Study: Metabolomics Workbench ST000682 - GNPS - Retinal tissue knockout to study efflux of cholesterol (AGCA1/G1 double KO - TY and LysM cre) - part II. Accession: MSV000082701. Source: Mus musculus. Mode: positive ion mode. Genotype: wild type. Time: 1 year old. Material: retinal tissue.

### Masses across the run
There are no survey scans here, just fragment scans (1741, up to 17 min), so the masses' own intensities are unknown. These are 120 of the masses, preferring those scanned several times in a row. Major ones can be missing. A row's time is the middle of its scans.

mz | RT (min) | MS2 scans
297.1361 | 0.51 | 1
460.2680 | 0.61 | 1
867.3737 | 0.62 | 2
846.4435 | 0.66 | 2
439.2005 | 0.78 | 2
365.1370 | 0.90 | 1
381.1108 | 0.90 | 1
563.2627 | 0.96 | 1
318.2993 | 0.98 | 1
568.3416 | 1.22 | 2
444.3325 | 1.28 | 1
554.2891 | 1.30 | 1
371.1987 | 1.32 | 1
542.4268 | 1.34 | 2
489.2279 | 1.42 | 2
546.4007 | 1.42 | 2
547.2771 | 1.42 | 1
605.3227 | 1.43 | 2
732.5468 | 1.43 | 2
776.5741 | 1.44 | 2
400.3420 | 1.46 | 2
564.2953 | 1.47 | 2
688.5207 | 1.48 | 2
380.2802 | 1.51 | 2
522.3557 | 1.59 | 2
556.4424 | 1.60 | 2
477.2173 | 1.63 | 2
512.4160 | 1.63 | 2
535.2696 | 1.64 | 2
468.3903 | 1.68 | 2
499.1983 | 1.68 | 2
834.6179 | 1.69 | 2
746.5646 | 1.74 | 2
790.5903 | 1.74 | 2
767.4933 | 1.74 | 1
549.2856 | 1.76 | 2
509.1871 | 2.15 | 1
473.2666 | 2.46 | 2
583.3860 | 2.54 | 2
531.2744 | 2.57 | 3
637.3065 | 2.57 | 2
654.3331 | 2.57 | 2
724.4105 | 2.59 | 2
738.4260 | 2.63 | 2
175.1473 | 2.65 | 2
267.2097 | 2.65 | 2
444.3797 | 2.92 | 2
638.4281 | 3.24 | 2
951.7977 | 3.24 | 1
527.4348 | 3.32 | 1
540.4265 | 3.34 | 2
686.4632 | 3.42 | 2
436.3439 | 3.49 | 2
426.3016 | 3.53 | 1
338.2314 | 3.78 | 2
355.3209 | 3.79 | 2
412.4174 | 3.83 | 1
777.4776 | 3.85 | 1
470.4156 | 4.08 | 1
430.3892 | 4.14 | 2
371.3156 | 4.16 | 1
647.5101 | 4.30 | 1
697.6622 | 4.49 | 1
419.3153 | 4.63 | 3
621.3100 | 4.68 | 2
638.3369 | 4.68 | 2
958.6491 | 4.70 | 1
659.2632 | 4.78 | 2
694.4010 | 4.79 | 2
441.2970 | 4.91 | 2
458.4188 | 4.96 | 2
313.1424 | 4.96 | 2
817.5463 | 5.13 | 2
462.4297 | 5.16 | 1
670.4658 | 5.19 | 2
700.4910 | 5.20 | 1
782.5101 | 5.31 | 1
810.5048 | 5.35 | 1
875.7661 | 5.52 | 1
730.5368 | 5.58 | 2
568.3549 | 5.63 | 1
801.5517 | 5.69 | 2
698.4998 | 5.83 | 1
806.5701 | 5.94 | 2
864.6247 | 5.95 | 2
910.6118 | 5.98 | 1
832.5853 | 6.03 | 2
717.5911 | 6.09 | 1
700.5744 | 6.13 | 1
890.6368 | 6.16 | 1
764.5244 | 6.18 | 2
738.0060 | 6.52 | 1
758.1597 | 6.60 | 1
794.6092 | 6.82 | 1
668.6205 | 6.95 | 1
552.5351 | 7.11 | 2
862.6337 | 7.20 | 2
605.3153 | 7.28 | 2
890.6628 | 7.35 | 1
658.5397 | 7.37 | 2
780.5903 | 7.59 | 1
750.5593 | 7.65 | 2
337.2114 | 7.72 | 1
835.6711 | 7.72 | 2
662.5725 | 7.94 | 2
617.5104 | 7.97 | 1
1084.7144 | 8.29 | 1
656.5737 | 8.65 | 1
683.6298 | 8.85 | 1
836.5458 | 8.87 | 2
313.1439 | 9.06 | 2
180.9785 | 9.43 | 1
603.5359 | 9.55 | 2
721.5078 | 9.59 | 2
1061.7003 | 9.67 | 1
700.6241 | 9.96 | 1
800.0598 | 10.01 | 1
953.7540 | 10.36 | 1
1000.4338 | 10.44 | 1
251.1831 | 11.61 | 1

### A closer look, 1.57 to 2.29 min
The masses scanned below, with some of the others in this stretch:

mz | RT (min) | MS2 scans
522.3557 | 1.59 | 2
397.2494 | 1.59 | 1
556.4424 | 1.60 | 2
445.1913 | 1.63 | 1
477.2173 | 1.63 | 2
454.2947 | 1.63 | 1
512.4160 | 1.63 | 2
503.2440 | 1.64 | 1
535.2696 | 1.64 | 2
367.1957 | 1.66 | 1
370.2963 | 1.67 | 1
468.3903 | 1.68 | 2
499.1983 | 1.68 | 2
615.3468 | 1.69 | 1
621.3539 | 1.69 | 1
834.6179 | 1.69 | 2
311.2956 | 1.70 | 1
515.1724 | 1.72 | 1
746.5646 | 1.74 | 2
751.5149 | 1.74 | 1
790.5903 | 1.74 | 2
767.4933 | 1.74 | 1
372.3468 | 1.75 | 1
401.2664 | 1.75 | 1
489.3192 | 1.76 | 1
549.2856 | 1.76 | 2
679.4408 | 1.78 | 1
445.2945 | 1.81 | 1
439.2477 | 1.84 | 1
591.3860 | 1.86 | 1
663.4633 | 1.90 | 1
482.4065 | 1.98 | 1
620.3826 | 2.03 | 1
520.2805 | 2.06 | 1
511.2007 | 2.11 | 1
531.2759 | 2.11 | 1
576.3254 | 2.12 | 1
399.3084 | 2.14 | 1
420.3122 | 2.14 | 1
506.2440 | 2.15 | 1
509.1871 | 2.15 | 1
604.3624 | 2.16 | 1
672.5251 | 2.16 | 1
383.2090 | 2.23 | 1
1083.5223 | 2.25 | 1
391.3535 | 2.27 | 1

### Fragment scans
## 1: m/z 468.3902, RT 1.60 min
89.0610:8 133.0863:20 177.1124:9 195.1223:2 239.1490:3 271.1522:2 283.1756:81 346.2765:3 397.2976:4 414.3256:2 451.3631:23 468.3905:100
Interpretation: C24H54NO7+; most likely C24H50O7 as [M+NH4]+. No structure assigned.
Annotated peaks:
  283.1756 = C12H27O7+ loss of C12H27N
  451.3631 = C24H51O7+ loss of NH3
  468.3905 = C24H54NO7+ (precursor)
Ranked candidates for C24H50O7 [M+NH4]+:
  Hexaethylene glycol monododecyl ether, CCCCCCCCCCCCOCCOCCOCCOCCOCCOCCO (45%)
  CCCCCCCCCCC(C)OCCOCCOCCOCCOCCOCCO (in silico) (4%)
  CCCCCCCC(CCCC)OCCOCCOCCOCCOCCOCCO (3%)
  not listed (48%)

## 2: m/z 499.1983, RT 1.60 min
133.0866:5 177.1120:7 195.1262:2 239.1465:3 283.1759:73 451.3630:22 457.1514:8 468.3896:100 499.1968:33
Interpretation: Best ion formula, uncertain: C27H31O9+. Possibly formed in the source. Some main peaks are unassigned, so the spectrum may be mixed.

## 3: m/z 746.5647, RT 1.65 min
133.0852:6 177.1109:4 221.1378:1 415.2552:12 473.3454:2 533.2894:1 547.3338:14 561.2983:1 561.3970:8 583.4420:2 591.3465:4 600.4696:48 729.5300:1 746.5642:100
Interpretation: C37H80NO13+; most likely C37H76O13 as [M+NH4]+. No structure assigned.

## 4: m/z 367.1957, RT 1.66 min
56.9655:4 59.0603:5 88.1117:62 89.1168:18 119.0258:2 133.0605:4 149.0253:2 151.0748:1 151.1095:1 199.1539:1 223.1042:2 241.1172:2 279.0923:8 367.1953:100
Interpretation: Fragments with one fitting formula: 88.1117 C5H14N+, 59.0603 C2H7N2+.

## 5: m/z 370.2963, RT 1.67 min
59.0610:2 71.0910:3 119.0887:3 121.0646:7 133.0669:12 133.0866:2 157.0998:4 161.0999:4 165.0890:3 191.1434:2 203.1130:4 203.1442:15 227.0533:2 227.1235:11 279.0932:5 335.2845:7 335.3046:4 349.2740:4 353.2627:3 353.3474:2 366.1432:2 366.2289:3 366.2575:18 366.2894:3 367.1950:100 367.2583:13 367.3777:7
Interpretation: Best ion formula, uncertain: C21H40NO4+. This spectrum alone may not be enough to confirm it. Some main peaks are unassigned, so the spectrum may be mixed.

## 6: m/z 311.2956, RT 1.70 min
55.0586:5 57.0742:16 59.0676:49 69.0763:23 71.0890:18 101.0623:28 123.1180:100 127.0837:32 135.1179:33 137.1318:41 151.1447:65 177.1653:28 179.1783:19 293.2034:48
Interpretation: Best ion formula, uncertain: C20H39O2+. Some main peaks are unassigned, so the spectrum may be mixed.

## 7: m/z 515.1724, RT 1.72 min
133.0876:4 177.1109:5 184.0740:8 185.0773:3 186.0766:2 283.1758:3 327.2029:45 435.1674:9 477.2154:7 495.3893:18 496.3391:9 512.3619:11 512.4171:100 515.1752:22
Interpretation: Best ion formula, uncertain: C22H38KO7P2+. Another ion of the same compound would help confirm this. Some main peaks are unassigned, so the spectrum may be mixed.

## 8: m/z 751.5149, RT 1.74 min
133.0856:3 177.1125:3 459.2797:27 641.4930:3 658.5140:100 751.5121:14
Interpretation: Comes out with scan 3, and the two masses fit one molecule, C37H76O13, as [M+NH4]+ there and [M+Na]+ here. That would make the ion C37H76NaO13+.

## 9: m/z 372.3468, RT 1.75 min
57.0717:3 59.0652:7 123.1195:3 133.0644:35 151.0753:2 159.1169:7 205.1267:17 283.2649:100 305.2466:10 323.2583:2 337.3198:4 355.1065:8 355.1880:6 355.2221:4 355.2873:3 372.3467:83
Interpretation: Ion formula C22H46NO3+; adduct and structure open.
Annotated peaks:
  159.1169 = C12H15+
  283.2649 = C18H35O2+ loss of C4H11NO
  372.3467 = C22H46NO3+ (precursor)

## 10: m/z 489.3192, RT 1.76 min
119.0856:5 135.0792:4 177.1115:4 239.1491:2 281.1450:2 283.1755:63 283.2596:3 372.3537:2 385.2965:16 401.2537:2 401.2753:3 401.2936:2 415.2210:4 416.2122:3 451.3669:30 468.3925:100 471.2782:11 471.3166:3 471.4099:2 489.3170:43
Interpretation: Elutes with scan 1, and together they fit one molecule, C24H50O7, as [M+NH4]+ there and [M+K]+ here. The ion is then C24H50KO7+.

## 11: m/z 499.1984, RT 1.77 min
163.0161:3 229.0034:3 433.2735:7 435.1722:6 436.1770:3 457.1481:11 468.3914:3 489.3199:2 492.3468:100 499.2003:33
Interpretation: Best ion formula, uncertain: C22H38NaO7P2+. Another ion of the same compound would help confirm this. Some main peaks are unassigned, so the spectrum may be mixed.

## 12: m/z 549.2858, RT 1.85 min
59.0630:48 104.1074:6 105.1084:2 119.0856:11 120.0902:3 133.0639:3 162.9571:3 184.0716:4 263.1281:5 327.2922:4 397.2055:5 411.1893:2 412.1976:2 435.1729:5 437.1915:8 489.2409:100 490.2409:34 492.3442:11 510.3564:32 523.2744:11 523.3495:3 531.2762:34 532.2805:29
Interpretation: Neutral losses: H2O to 531.2762. Fragments with one fitting formula: 119.0856 C9H11+, 104.1074 C5H14NO+.

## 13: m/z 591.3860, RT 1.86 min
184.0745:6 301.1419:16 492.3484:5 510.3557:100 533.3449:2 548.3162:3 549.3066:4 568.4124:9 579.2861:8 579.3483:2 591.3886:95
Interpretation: Best ion formula, uncertain: C29H60KO9+. Another ion of the same compound would help confirm this.

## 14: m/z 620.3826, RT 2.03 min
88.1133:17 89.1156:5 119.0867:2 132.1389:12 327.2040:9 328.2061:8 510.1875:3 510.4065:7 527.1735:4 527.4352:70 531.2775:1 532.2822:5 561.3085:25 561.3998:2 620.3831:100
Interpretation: Neutral losses: C3H9N to 561.3085. Fragments with one fitting formula: 132.1389 C7H18NO+, 88.1133 C5H14N+.

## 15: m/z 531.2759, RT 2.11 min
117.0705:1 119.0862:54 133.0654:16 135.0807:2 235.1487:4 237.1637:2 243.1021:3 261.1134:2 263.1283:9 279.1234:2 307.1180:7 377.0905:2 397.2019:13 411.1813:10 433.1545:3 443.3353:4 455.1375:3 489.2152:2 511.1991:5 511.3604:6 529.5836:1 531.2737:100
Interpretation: Best ion formula, uncertain: C33H39O6+. Another ion of the same compound would help confirm this.
Annotated peaks:
  119.0862 = C9H11+
  133.0654 = C9H9O+
  235.1487 = C18H19+
  243.1021 = C15H15O3+
  263.1283 = C15H19O4+
  307.1180 = C16H19O6+
  397.2019 = C24H29O5+ loss of C9H10O
  411.1813 = C24H27O6+ loss of C9H12
  531.2737 = C33H39O6+ (precursor)

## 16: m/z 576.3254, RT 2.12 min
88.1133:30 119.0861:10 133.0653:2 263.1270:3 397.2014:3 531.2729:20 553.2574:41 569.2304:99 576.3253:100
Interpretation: Fragments with one fitting formula: 119.0861 C9H11+, 88.1133 C5H14N+.

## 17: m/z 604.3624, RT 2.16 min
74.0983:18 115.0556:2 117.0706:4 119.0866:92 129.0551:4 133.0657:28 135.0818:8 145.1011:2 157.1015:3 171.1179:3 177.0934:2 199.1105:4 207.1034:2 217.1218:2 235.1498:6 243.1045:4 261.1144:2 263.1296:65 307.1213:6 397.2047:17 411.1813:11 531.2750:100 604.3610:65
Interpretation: Ranked ion formulas (unconfirmed): C30H55NO9P+ 0.17; C37H50NO6+ 0.14. Fragments with one fitting formula: 135.0818 C9H11O+, 119.0866 C9H11+.

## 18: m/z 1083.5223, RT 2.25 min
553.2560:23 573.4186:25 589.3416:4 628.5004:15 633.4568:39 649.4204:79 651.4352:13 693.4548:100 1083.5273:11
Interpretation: Best ion formula, uncertain: C66H76NaO12+. Another ion of the same compound would help confirm this.

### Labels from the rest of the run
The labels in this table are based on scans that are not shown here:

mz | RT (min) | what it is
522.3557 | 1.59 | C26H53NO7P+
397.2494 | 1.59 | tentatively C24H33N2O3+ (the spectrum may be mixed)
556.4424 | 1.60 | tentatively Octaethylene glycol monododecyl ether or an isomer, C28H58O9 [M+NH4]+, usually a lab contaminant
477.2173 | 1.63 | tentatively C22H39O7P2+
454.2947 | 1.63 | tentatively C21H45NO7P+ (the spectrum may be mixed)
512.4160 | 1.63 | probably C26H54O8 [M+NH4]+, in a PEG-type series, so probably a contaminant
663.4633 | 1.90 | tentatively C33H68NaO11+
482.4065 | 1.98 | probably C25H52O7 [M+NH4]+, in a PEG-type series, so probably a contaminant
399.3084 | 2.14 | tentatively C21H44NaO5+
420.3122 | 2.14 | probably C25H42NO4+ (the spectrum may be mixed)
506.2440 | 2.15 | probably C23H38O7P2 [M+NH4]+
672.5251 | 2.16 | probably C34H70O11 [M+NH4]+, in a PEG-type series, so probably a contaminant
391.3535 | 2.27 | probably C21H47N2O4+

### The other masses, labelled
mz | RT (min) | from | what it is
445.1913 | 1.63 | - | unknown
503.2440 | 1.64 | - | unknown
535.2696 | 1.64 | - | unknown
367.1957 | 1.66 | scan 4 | unknown
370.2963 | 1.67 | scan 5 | tentatively C21H40NO4+ (the spectrum may be mixed), in a PEG-type series, so probably a contaminant
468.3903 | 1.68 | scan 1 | probably C24H50O7 [M+NH4]+, in a PEG-type series, so probably a contaminant
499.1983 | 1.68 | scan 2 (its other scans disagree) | tentatively C27H31O9+ (the spectrum may be mixed)
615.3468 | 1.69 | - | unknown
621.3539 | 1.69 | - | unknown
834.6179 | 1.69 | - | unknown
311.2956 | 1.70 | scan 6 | tentatively C20H39O2+ (the spectrum may be mixed)
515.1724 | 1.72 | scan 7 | tentatively C22H38KO7P2+ (the spectrum may be mixed)
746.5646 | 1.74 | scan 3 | probably C37H76O13 [M+NH4]+
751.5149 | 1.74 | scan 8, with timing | probably [M+Na]+ of the molecule that gives 746.5646 (C37H76O13)
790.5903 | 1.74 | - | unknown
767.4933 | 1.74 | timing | probably [M+K]+ of the molecule that gives 746.5646 (C37H76O13)
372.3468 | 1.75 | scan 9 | C22H46NO3+
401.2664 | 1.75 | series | probably a PEG-type polymer or detergent, in a series 44.026 Da apart in neutral mass
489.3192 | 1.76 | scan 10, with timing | probably [M+K]+ of the molecule that gives 468.3903 (C24H50O7), in a PEG-type series, so probably a contaminant
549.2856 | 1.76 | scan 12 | unknown
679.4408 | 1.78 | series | probably a PEG-type polymer or detergent, in a series 44.026 Da apart in neutral mass
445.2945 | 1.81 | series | probably a PEG-type polymer or detergent, in a series 44.026 Da apart in neutral mass
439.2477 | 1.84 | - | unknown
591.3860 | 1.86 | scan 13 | tentatively C29H60KO9+, in a PEG-type series, so probably a contaminant
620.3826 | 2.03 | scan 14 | unknown
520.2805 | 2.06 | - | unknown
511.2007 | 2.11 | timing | probably [M+Na]+ of the molecule that gives 506.2440 (C23H38O7P2)
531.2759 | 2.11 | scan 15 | tentatively C33H39O6+
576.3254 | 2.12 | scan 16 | unknown
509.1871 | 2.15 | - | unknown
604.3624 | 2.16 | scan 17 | unknown
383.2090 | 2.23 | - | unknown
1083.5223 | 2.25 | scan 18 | tentatively C66H76NaO12+

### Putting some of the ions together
- At 1.68 min, 2 masses probably come from one molecule, C24H50O7, in a PEG-type series, so probably a contaminant: 468.3903 [M+NH4]+ and 489.3192 [M+K]+.
- At 1.74 min, 3 masses probably come from one molecule, C37H76O13: 746.5646 [M+NH4]+, 751.5149 [M+Na]+ and 767.4933 [M+K]+.
- At 2.15 min, 2 masses probably come from one molecule, C23H38O7P2: 506.2440 [M+NH4]+ and 511.2007 [M+Na]+.